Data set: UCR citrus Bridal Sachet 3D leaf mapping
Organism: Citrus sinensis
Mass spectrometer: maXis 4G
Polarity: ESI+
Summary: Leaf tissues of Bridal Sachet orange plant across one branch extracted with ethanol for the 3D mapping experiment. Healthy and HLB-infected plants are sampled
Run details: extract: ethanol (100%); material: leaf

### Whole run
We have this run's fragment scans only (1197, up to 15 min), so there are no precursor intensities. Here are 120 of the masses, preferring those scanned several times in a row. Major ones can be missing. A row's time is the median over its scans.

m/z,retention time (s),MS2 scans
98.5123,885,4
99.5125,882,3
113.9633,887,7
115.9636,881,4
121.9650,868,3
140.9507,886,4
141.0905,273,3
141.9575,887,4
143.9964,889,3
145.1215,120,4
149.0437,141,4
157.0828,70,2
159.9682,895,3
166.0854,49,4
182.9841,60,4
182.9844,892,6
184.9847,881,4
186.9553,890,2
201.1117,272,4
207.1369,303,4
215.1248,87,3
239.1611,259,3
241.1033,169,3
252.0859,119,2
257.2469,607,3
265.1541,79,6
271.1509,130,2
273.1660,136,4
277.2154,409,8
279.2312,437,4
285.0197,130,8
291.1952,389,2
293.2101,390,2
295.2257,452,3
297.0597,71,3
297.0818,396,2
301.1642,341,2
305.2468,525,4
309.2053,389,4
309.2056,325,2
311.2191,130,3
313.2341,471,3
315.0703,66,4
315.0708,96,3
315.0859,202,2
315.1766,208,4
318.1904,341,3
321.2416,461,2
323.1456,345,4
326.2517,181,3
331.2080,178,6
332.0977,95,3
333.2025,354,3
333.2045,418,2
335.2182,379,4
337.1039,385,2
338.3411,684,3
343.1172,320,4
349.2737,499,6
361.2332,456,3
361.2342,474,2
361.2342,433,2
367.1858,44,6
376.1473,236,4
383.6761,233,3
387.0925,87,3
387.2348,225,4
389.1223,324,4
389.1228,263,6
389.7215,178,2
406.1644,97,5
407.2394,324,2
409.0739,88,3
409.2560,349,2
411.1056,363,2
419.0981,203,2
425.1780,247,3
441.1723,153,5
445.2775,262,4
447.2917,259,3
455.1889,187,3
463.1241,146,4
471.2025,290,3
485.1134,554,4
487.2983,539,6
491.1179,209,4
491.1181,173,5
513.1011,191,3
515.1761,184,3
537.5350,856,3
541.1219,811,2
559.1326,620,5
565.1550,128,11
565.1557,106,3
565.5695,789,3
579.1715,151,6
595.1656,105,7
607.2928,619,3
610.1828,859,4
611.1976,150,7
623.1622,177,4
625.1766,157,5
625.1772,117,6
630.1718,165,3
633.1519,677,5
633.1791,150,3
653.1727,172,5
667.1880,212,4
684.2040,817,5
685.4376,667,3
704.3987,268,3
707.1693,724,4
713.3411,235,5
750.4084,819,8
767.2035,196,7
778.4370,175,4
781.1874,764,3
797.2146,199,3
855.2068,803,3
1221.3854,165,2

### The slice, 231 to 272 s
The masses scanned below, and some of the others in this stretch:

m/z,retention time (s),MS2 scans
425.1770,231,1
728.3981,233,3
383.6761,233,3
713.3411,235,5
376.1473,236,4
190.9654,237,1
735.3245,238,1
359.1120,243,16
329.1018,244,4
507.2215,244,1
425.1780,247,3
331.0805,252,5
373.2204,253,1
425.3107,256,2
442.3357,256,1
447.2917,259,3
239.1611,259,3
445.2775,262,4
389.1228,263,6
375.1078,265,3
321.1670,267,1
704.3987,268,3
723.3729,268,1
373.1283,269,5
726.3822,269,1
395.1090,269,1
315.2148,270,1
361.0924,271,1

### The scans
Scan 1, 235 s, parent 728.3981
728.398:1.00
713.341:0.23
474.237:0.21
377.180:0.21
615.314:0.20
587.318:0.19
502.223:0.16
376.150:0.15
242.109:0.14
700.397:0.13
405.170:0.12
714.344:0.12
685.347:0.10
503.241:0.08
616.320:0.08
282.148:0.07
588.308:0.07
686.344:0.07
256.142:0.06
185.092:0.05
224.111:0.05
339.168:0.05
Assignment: Best ion formula, uncertain: C36H54N7O9+. Estimated probability 0.58.
Possible structures for C36H53N7O9 [M+H]+ (probability): CC(C)CC1NC(=O)C(Cc2ccc(O)cc2)NC(=O)CNC(=O)C(CO)NC(=O)C2CCCN2C(=O)C2CCCN2C(=O)C(CC(C)C)NC1=O 21% | Citrusin III, CC(C)CC1NC(=O)C2CCCN2C(=O)C(CO)NC(=O)CNC(=O)C(Cc2ccc(O)cc2)NC(=O)C2CCCN2C(=O)C(CC(C)C)NC1=O 4% | other 75%
Peaks: 728.398 C36H54N7O9+ (precursor) | 700.397 C35H54N7O8+ (CO lost) | 686.344 C33H48N7O9+ (C3H6 lost) | 685.347 C34H49N6O9+ (C2H5N lost) | 339.168 C20H23N2O3+ | 242.109 C5H16N5O6+ | 185.092 C8H13N2O3+

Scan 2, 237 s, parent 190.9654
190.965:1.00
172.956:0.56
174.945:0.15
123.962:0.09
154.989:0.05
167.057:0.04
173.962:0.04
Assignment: Ion C7H5Cl2O2+, likely [M+H]+ of C7H4Cl2O2; structure open. Estimated probability 0.92. Likely class: Benzene and substituted derivatives.
Possible structures for C7H4Cl2O2 [M+H]+ (probability): 2,4-Dichlorobenzoic acid, O=C(O)c1ccc(Cl)cc1Cl 30% | 2,6-dichlorobenzoic acid, O=C(O)c1c(Cl)cccc1Cl 12% | 2,5-dichlorobenzoic acid, O=C(O)c1cc(Cl)ccc1Cl 5% | other 53%
Peaks: 190.965 C7H5Cl2O2+ (precursor) | 172.956 C7H3Cl2O+ (H2O lost) | 154.989 C7H4ClO2+ (HCl lost)

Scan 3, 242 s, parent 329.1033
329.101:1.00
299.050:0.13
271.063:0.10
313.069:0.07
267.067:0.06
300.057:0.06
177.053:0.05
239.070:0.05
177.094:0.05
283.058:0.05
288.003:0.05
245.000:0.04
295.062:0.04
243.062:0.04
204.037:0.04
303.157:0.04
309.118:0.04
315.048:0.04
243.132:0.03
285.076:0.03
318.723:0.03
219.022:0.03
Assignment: Best ion formula, uncertain: C18H17O6+.

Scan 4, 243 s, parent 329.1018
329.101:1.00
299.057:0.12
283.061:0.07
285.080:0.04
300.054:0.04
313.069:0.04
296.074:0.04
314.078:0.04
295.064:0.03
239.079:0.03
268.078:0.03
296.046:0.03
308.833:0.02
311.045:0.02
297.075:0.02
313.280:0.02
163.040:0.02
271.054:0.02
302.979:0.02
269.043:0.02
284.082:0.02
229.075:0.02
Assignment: Ion C18H17O6+, likely [M+H]+ of C18H16O6; structure open.

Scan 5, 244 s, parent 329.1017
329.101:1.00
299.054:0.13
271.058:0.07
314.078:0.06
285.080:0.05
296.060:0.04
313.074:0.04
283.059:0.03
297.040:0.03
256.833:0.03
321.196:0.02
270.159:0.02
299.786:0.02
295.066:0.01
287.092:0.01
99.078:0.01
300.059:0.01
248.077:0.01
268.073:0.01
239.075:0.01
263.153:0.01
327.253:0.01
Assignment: Ion C18H17O6+, likely [M+H]+ of C18H16O6; structure open. Estimated probability 0.86. Likely class: Flavonoids.
Possible structures for C18H16O6 [M+H]+ (probability): 2-(4-hydroxyphenyl)-3,5,6-trimethoxychromen-4-one, COc1ccc2oc(-c3ccc(O)cc3)c(OC)c(=O)c2c1OC 6% | 5-hydroxy-3,7-dimethoxy-2-(3-methoxyphenyl)chromen-4-one, COc1cccc(-c2oc3cc(OC)cc(O)c3c(=O)c2OC)c1 4% | 2-(2-hydroxyphenyl)-5,6,7-trimethoxychromen-4-one, COc1cc2oc(-c3ccccc3O)cc(=O)c2c(OC)c1OC 4% | other 86%
Peaks: 329.101 C18H17O6+ (precursor) | 299.054 C16H11O6+ (C2H6 lost) | 287.092 C16H15O5+ (C2H2O lost) | 283.059 C16H11O5+ (C2H6O lost) | 271.058 C15H11O5+ (C3H6O lost)

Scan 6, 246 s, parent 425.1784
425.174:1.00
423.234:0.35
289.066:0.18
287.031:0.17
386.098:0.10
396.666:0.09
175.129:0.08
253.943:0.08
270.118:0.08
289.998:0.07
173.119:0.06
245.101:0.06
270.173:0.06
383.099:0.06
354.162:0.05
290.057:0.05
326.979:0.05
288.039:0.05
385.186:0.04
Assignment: Best ion formula, uncertain: C19H30NaO9+. A better scan would help confirm this.

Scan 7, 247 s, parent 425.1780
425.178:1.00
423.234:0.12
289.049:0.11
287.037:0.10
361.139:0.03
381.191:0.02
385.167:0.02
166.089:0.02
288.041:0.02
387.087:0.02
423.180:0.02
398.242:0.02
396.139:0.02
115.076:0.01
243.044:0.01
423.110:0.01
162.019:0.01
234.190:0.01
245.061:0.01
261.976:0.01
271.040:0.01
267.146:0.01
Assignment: Best ion formula, uncertain: C19H30NaO9+.

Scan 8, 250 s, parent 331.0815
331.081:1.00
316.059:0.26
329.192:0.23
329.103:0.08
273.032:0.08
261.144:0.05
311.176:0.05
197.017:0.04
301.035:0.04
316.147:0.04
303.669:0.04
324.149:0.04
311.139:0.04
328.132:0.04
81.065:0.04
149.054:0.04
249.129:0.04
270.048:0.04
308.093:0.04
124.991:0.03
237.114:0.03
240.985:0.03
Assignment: Best ion formula, uncertain: C17H15O7+.

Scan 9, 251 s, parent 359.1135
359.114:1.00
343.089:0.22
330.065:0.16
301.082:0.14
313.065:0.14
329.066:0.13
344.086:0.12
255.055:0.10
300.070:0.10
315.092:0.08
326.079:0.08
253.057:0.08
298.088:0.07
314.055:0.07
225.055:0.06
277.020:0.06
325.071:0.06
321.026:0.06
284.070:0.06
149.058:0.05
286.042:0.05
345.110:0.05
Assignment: Best ion formula, uncertain: C19H19O7+.

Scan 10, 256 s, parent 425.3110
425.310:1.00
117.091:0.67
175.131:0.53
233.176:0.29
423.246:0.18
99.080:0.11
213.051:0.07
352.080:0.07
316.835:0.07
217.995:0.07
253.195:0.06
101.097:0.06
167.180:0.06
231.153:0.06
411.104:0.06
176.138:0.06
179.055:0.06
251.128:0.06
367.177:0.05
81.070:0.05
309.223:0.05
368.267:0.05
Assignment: Likely PPG (7), CC(O)COC(C)COC(C)COC(C)COC(C)COC(C)COC(C)CO (C21H44O8, [M+H]+). Estimated probability 0.83. Likely class: Organooxygen compounds.
Possible structures for C21H44O8 [M+H]+ (probability): PPG (7), CC(O)COC(C)COC(C)COC(C)COC(C)COC(C)COC(C)CO 83% | other 17%
Peaks: 425.310 C21H45O8+ (precursor) | 233.176 C12H25O4+ | 179.055 C6H11O6+ | 175.131 C9H19O3+ | 167.180 C12H23+ | 117.091 C6H13O2+ | 101.097 C6H13O+ | 99.080 C6H11O+ | 81.070 C6H9+

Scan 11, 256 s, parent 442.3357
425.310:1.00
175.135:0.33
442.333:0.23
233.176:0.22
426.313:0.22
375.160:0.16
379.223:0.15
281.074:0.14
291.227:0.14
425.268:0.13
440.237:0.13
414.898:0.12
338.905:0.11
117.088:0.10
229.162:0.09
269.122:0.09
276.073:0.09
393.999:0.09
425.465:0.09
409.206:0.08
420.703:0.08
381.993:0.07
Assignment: Comes out with scan 10, and together they fit one molecule, C21H44O8, as [M+H]+ there and [M+NH4]+ here. The ion is then C21H48NO8+.
Peaks: 442.333 C21H48NO8+ (precursor) | 425.310 C21H45O8+ (NH3 lost)

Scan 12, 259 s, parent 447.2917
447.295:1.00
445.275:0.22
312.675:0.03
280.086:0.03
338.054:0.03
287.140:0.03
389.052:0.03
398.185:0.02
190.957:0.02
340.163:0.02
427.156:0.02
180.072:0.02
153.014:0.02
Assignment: Appears at about the same time as scan 10, and the two masses fit one molecule, C21H44O8, as [M+H]+ there and [M+Na]+ here. So this ion is probably C21H44NaO8+.

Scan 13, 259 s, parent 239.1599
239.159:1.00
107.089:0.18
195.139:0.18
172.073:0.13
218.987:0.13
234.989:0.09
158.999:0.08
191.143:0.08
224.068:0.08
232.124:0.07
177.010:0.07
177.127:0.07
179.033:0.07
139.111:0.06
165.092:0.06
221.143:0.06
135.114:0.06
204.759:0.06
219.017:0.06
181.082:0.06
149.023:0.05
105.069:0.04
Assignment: The ion is C12H24NaO3+. Another ion of the same compound would help confirm this.

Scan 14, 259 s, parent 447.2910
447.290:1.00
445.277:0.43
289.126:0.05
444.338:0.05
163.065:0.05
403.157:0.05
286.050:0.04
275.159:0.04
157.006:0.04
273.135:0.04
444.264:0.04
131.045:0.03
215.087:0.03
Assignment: Elutes with scan 10, and the two masses fit one molecule, C21H44O8, as [M+H]+ there and [M+Na]+ here. The ion is then C21H44NaO8+.

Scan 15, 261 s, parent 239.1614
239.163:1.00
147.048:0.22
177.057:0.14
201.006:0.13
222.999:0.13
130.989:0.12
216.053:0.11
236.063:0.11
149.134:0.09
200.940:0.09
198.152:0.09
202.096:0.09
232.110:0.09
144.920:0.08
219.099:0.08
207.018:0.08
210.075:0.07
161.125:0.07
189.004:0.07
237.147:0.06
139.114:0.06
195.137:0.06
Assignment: The ion is C12H24NaO3+. Another ion of the same compound would help confirm this.

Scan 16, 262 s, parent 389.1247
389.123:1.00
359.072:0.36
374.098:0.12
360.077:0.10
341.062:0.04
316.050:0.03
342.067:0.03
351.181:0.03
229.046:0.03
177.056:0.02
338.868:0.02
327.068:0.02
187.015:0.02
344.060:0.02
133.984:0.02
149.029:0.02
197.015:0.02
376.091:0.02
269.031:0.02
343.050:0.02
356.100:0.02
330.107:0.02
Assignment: Ion C20H21O8+, likely [M+H]+ of C20H20O8; structure open. Estimated probability 0.83. Likely class: Flavonoids.
Peaks: 389.123 C20H21O8+ (precursor) | 359.072 C18H15O8+ (C2H6 lost) | 341.062 C18H13O7+ | 269.031 C11H9O8+

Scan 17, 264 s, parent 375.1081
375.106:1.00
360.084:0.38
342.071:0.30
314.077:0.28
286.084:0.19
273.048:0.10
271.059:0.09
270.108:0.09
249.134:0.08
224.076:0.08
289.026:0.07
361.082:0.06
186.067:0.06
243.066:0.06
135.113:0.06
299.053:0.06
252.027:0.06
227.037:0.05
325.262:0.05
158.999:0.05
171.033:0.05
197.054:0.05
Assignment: Best ion formula, uncertain: C19H19O8+. Estimated probability 0.69. Likely class: Flavonoids.
Peaks: 375.106 C19H19O8+ (precursor) | 299.053 C16H11O6+ (C3H8O2 lost) | 271.059 C15H11O5+ | 243.066 C14H11O4+

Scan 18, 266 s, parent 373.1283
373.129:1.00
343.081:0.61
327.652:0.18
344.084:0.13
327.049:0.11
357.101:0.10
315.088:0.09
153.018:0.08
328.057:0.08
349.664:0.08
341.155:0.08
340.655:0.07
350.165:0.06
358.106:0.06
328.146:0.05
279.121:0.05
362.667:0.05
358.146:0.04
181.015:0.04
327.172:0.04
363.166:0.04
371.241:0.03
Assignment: Ion C20H21O7+, likely [M+H]+ of C20H20O7; structure open.

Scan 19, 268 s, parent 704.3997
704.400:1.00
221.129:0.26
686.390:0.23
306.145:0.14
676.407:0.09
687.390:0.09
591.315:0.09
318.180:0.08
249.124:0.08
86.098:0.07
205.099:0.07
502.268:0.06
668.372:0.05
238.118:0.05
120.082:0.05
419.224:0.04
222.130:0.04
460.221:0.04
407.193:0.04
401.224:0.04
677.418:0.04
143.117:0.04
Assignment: Ion C34H54N7O9+, likely [M+H]+ of C34H53N7O9; structure open. Estimated probability 0.86. Likely class: Carboxylic acids and derivatives.
Peaks: 704.400 C34H54N7O9+ (precursor) | 686.390 C34H52N7O8+ (H2O lost) | 668.372 C34H50N7O7+ (2 H2O lost) | 460.221 C22H30N5O6+ | 318.180 C17H24N3O3+ | 238.118 C11H16N3O3+ | 221.129 C12H17N2O2+ | 205.099 C16H13+ | 143.117 C7H15N2O+ | 120.082 C8H10N+

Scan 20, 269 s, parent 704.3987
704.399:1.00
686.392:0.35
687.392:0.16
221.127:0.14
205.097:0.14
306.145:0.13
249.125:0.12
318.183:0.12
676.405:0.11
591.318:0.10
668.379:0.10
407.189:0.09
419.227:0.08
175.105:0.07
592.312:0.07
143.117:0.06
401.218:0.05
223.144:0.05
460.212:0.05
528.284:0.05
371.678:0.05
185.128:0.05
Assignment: Best ion formula, uncertain: C34H54N7O9+. Estimated probability 0.89. Likely class: Carboxylic acids and derivatives.
Peaks: 704.399 C34H54N7O9+ (precursor) | 676.405 C33H54N7O8+ (CO lost) | 668.379 C34H50N7O7+ (2 H2O lost) | 591.318 C33H43N4O6+ | 460.212 C17H30N7O8+ | 249.125 C18H17O+ | 223.144 C12H19N2O2+ | 221.127 C12H17N2O2+ | 205.097 C11H13N2O2+ | 185.128 C9H17N2O2+ | 143.117 C7H15N2O+

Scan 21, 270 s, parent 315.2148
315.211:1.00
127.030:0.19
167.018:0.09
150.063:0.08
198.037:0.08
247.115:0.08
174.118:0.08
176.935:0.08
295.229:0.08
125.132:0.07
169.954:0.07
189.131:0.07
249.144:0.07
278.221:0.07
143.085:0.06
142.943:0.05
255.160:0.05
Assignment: The ion is C15H32NaO5+. Another ion of the same compound would help confirm this.

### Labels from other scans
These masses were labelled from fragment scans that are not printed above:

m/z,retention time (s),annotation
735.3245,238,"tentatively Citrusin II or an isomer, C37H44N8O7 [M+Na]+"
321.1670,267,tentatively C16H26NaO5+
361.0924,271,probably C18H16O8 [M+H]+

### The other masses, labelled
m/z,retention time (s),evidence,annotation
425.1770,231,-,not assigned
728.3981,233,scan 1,tentatively C36H54N7O9+
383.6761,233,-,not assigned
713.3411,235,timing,probably [M+H]+ of the molecule that gives 735.3245 (tentatively Citrusin II or an isomer)
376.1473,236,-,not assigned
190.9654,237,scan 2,probably C7H4Cl2O2 [M+H]+
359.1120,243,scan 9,tentatively C19H19O7+
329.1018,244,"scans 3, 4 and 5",probably C18H16O6 [M+H]+
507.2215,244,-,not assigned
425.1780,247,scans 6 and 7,tentatively C19H30NaO9+
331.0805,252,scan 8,tentatively C17H15O7+
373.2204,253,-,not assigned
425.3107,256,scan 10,"likely PPG (7), C21H44O8 [M+H]+, usually a lab contaminant"
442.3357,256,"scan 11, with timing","probably [M+NH4]+ of the molecule that gives 425.3107 (likely PPG (7)), usually a lab contaminant"
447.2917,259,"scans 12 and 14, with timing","probably [M+Na]+ of the molecule that gives 425.3107 (likely PPG (7)), usually a lab contaminant"
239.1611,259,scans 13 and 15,probably C12H24NaO3+
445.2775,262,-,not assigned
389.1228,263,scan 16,probably C20H20O8 [M+H]+
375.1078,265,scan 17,tentatively C19H19O8+
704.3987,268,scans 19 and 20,probably C34H53N7O9 [M+H]+
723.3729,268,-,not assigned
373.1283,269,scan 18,probably C20H20O7 [M+H]+
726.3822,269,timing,probably [M+Na]+ of the molecule that gives 704.3987 (C34H53N7O9)
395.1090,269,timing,probably [M+Na]+ of the molecule that gives 373.1283 (C20H20O7)
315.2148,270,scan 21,probably C15H32NaO5+

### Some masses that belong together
- At 238 s, 2 masses probably come from one molecule, tentatively Citrusin II or an isomer (C37H44N8O7): 735.3245 [M+Na]+ and 713.3411 [M+H]+.
- At 256 s, 3 masses probably come from one molecule, likely PPG (7) (C21H44O8), usually a lab contaminant: 425.3107 [M+H]+, 447.2917 [M+Na]+ and 442.3357 [M+NH4]+.
- At 268 s, 2 masses probably come from one molecule, C34H53N7O9: 704.3987 [M+H]+ and 726.3822 [M+Na]+.
- At 269 s, 2 masses probably come from one molecule, C20H20O7: 373.1283 [M+H]+ and 395.1090 [M+Na]+.